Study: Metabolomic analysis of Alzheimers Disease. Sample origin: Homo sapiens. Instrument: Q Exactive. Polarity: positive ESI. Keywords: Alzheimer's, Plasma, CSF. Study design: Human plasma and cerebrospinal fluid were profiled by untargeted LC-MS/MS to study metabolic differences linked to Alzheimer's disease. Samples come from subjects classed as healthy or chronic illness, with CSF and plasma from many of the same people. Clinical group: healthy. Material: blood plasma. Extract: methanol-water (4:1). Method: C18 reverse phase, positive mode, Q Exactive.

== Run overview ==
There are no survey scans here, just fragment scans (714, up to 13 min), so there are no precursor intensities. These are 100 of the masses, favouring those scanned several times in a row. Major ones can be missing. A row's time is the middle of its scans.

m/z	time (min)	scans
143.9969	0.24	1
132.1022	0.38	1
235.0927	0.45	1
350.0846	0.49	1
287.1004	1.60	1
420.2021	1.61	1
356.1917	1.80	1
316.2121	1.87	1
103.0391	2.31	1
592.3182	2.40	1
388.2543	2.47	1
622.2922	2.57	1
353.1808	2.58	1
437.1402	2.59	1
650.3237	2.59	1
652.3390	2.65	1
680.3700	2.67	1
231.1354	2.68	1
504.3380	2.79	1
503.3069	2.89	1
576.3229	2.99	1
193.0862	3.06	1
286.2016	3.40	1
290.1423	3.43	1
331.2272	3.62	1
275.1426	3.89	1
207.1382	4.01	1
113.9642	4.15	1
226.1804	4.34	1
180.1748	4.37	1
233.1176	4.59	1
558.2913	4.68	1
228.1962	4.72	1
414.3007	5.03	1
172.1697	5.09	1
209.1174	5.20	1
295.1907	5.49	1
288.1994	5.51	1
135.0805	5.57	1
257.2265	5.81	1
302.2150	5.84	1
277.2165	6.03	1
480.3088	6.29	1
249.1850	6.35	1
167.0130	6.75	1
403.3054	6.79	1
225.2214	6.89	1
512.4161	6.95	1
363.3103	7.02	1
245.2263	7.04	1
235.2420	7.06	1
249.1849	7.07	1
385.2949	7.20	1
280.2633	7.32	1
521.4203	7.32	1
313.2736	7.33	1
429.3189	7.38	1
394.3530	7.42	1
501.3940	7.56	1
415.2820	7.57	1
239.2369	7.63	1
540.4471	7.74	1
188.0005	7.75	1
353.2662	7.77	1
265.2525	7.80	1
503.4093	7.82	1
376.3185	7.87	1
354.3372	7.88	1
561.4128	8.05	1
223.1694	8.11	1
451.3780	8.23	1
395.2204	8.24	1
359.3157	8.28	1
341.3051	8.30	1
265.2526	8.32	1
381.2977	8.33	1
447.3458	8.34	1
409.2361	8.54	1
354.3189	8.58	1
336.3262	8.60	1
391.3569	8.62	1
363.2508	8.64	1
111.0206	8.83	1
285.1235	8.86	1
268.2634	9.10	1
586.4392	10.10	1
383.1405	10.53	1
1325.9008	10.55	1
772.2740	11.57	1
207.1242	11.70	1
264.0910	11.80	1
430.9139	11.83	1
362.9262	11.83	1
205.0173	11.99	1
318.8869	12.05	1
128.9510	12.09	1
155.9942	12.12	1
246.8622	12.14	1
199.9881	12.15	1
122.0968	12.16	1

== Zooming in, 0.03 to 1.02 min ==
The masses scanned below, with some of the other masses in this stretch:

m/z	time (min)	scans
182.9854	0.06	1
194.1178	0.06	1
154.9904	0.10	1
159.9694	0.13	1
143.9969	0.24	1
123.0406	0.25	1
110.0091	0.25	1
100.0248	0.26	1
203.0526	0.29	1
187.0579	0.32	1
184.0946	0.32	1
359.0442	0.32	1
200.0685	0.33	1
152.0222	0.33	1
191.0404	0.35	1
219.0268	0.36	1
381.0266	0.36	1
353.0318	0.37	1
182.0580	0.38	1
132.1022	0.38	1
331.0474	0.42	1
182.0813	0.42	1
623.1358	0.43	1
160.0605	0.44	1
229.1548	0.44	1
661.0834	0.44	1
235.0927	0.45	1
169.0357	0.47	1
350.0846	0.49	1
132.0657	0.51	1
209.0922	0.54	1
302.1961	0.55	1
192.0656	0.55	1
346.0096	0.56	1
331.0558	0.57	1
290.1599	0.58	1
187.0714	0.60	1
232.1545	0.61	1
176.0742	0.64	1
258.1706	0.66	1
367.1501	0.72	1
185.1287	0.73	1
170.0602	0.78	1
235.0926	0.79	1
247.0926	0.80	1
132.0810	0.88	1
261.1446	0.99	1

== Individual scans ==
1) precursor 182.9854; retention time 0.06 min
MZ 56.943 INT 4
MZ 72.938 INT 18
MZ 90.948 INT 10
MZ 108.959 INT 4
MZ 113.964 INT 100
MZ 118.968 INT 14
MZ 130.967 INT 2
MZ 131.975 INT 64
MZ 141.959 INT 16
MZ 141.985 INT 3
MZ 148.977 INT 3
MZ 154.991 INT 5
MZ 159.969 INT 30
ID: Reads as inorganic or metal-containing ion. (p = 0.80)

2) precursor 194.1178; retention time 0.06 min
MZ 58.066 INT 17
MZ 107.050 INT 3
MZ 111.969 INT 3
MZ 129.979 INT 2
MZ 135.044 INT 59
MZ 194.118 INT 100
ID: Tentatively (4-carboxyphenyl)methyl-trimethylazanium, C[N+](C)(C)Cc1ccc(C(=O)O)cc1 (C11H16NO2, [M]+). (p = 0.58).
Ranked candidates for C11H16NO2 [M]+:
- (4-carboxyphenyl)methyl-trimethylazanium, C[N+](C)(C)Cc1ccc(C(=O)O)cc1 (0.58)
- (3-carboxyphenyl)methyl-trimethylazanium, C[N+](C)(C)Cc1cccc(C(=O)O)c1 (0.06)
- not listed (0.36)
Peak assignments:
- 194.118 C11H16NO2+ (precursor)
- 135.044 C8H7O2+ (C3H9N lost)
- 107.050 C7H7O+ (C4H9NO lost)
- 58.066 C3H8N+

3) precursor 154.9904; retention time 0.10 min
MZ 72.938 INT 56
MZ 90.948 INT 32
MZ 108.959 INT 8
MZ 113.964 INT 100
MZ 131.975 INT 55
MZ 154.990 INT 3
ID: Reads as inorganic or metal-containing ion. (p = 0.80)

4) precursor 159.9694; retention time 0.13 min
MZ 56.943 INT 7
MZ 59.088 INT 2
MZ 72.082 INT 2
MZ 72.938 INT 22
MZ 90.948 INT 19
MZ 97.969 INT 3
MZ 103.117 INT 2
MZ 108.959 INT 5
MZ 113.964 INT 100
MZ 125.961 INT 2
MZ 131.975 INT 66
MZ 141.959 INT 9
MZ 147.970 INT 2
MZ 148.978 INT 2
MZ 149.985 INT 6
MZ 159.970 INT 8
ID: Reads as inorganic or metal-containing ion. (p = 0.80)

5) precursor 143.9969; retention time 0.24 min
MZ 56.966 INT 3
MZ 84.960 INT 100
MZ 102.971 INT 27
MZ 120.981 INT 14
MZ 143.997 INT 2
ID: Reads as calcium adduct ion (CaC4H5N2Na+). (p = 0.80)

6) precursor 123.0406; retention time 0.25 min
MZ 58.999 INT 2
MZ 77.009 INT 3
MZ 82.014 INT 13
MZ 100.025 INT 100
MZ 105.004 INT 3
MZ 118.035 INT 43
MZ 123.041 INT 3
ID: Reads as magnesium adduct ion (MgC4H7N2O+). (p = 0.89)

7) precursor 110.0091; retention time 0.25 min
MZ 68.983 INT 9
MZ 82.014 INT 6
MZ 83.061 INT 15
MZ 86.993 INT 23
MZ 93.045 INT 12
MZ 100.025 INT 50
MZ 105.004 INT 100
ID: Reads as magnesium adduct ion (MgC3H4NO2+). (p = 0.80)

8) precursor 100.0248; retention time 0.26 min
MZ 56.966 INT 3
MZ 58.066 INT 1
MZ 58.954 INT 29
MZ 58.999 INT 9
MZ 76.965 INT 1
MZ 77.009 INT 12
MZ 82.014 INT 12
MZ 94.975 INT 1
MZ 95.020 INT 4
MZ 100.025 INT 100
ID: Reads as magnesium adduct ion (MgC2H6NO2+). (p = 0.74)

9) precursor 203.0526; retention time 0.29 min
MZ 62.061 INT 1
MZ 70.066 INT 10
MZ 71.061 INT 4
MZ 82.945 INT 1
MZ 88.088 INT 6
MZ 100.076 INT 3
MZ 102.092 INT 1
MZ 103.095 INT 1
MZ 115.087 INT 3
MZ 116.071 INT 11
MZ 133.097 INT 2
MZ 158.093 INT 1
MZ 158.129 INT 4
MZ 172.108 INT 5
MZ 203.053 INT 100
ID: Formula: undetermined. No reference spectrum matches.

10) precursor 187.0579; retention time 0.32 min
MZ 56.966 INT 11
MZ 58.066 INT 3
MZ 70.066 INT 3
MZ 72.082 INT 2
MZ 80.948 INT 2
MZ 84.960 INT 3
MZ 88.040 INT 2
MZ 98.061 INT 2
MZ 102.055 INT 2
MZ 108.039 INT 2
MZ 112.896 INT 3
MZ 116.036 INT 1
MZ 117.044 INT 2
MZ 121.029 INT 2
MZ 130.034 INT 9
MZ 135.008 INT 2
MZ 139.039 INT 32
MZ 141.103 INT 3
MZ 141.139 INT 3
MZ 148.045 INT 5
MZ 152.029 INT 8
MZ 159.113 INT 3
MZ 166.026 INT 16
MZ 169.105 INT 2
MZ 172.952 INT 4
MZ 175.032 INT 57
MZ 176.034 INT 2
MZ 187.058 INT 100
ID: Ion formula probably C6H12NaO5+. This spectrum alone may not be enough to confirm it.

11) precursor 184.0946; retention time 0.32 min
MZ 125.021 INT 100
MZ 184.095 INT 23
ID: The ion is C7H15NNaO3+. (p = 0.93).
Ranked candidates for C7H16NO3 [M+Na]+:
- Carnitine, C[N+](C)(C)CC(O)CC(=O)O (0.24)
- not listed (0.76)
Peak assignments:
- 184.095 C7H15NNaO3+ (precursor)
- 125.021 C4H6NaO3+ (C3H9N lost)

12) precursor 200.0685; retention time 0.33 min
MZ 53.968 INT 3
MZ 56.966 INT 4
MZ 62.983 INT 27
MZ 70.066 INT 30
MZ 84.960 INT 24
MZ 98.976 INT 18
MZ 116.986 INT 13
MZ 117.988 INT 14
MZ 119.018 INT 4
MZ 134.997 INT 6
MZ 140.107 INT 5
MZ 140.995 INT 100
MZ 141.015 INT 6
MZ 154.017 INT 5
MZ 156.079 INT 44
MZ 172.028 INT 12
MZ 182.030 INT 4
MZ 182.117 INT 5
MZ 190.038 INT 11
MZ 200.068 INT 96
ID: Ion C7H15KNO3+, likely [M+K]+ of C7H15NO3; structure open. Another ion of the same compound would help confirm this. (p = 0.85).
Peak assignments:
- 200.068 C7H15KNO3+ (precursor)
- 156.079 C6H15KNO+ (CO2 lost)
- 140.995 C4H6KO3+ (C3H9N lost)
- 70.066 C4H8N+

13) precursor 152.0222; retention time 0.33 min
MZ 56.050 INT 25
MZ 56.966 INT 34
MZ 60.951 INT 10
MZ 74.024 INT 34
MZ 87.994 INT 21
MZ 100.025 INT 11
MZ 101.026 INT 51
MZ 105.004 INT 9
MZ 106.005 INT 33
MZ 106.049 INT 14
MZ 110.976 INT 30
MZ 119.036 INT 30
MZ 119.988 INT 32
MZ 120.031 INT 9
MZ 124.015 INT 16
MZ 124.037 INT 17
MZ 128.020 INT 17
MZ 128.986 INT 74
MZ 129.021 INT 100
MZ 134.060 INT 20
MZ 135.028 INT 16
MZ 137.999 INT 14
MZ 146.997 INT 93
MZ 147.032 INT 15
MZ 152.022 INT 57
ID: Fragments with one fitting formula: 74.024 C2H4NO2+. Formula: undetermined. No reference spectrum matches.

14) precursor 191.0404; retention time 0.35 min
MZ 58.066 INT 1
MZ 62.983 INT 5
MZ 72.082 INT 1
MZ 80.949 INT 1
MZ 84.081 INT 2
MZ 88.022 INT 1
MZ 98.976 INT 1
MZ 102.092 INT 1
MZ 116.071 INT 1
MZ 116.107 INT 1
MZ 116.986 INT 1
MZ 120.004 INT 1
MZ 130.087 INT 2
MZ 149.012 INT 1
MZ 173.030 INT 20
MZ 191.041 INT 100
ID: Losses from the precursor: H2O to 173.030. Formula: undetermined. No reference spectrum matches.

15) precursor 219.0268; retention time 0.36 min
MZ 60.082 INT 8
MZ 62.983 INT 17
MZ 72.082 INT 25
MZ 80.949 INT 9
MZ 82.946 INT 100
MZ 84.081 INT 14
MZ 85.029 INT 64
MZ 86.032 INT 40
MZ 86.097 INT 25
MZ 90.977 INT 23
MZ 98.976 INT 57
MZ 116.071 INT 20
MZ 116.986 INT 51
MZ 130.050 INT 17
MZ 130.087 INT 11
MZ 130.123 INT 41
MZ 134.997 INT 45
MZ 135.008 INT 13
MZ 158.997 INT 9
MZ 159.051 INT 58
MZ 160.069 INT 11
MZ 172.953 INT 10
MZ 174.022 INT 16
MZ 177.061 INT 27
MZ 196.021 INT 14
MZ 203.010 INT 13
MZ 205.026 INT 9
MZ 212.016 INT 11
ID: Fragments with one fitting formula: 130.050 C5H8NO3+, 85.029 C4H5O2+. Commonly read as 85.029 (the acylcarnitine marker), though other structures fit. Formula: undetermined. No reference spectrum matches.

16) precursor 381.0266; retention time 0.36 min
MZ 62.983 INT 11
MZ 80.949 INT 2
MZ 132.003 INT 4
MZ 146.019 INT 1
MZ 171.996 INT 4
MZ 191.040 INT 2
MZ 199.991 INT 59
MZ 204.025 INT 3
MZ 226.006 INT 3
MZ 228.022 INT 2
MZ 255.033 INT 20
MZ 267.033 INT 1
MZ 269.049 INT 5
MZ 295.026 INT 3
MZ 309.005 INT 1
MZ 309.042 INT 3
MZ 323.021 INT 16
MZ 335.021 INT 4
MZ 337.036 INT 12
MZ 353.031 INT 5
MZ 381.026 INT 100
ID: Ion formula probably C14H10ClF4N2O4+.

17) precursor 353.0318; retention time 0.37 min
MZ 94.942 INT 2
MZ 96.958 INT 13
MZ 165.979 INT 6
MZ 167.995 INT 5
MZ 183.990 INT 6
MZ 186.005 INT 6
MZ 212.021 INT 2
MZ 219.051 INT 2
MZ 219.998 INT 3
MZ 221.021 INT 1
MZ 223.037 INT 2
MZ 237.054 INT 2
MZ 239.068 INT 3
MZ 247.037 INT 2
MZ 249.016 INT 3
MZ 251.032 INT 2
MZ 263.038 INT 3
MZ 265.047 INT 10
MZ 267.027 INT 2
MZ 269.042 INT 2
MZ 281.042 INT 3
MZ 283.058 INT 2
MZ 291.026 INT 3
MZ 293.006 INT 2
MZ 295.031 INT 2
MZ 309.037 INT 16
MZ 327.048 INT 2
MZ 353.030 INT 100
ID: Reads as calcium adduct ion (CaC13H12N3O5Na+). (p = 0.70)

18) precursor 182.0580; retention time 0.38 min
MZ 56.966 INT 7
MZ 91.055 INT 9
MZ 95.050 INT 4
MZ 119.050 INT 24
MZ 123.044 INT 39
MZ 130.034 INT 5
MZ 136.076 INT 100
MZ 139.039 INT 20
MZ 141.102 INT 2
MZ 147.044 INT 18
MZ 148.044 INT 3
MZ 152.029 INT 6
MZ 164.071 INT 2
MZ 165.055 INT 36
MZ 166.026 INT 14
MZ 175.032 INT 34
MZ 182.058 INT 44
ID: Ion formula probably C7H13KNO2+. Another ion of the same compound would help confirm this.

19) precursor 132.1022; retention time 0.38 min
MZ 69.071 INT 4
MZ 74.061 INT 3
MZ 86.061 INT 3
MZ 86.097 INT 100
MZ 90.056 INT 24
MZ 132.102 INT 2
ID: [M+H]+ of C6H13NO2; a weak lead is Leucine, CC(C)CC(N)C(=O)O or something close to it. (p = 0.56).
Peak assignments:
- 132.102 C6H14NO2+ (precursor)
- 90.056 C3H8NO2+ (C3H6 lost)
- 86.097 C5H12N+ (CH2O2 lost)

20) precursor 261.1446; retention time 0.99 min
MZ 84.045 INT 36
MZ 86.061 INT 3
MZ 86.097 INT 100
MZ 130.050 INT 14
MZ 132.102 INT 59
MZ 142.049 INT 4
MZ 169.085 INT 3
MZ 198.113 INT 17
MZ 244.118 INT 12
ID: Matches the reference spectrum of gamma-Glutamylleucine. Formula C11H20N2O5, ion [M+H]+, structure CC(C)CC(NC(=O)CCC(N)C(=O)O)C(=O)O. A positional isomer or stereoisomer could give the same spectrum.
Peak assignments:
- 244.118 C11H18NO5+ (NH3 lost)
- 198.113 C10H16NO3+ (CH5NO2 lost)
- 142.049 C6H8NO3+
- 132.102 C6H14NO2+
- 130.050 C5H8NO3+
- 86.097 C5H12N+
- 86.061 C4H8NO+
- 84.045 C4H6NO+

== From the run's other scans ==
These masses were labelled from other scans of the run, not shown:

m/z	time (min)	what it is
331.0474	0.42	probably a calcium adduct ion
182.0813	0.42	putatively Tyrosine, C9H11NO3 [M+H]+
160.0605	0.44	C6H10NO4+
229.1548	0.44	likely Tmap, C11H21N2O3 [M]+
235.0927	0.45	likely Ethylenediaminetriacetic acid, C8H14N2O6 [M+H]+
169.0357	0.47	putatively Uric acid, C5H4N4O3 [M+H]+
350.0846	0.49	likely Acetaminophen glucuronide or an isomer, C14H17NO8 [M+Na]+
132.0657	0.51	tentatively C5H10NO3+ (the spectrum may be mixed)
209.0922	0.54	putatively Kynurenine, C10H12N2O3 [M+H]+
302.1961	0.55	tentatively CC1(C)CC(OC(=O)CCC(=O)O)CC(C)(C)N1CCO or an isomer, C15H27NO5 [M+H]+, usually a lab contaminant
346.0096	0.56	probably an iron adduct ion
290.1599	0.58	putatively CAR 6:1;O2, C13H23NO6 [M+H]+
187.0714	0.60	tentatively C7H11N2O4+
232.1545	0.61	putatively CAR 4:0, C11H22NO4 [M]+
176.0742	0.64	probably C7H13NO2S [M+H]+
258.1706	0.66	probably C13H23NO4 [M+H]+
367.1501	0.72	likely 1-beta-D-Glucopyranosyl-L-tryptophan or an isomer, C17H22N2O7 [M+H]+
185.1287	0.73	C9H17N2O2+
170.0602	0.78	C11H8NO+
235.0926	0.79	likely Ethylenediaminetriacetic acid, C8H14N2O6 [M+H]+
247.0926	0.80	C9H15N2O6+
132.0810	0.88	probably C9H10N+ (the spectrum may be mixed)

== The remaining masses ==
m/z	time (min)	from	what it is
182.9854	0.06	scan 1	probably an inorganic or metal-containing ion
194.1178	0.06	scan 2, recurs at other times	tentatively (4-carboxyphenyl)methyl-trimethylazanium, C11H16NO2 [M]+, usually a lab contaminant (perhaps background, or a peak's tail)
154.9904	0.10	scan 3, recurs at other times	probably an inorganic or metal-containing ion (perhaps background, or a peak's tail)
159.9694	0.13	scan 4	probably an inorganic or metal-containing ion
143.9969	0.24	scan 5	probably a calcium adduct ion
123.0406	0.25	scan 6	probably a magnesium adduct ion
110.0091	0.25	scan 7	probably a magnesium adduct ion
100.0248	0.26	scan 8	probably a magnesium adduct ion
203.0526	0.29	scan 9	no label
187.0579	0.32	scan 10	tentatively C6H12NaO5+
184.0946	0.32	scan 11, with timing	probably [M+Na]+ of the molecule that gives 200.0685 (C7H15NO3)
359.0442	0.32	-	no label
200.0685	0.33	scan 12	probably C7H15NO3 [M+K]+
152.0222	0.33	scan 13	no label
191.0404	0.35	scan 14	no label
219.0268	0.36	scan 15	no label
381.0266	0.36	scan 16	tentatively C14H10ClF4N2O4+
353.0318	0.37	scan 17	probably a calcium adduct ion
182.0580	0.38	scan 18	tentatively C7H13KNO2+
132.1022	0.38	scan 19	tentatively Leucine or an isomer, C6H13NO2 [M+H]+
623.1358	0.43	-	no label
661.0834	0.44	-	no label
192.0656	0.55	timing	probably [M+H-NH3]+ of the molecule that gives 209.0922 (putatively Kynurenine)
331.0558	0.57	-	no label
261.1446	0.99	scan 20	putatively gamma-Glutamylleucine or an isomer, C11H20N2O5 [M+H]+

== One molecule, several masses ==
- At 0.33 min, 2 masses probably come from one molecule, C7H15NO3: 200.0685 [M+K]+ and 184.0946 [M+Na]+.
- At 0.54 min, 2 masses probably come from one molecule, putatively Kynurenine (C10H12N2O3): 209.0922 [M+H]+ and 192.0656 [M+H-NH3]+.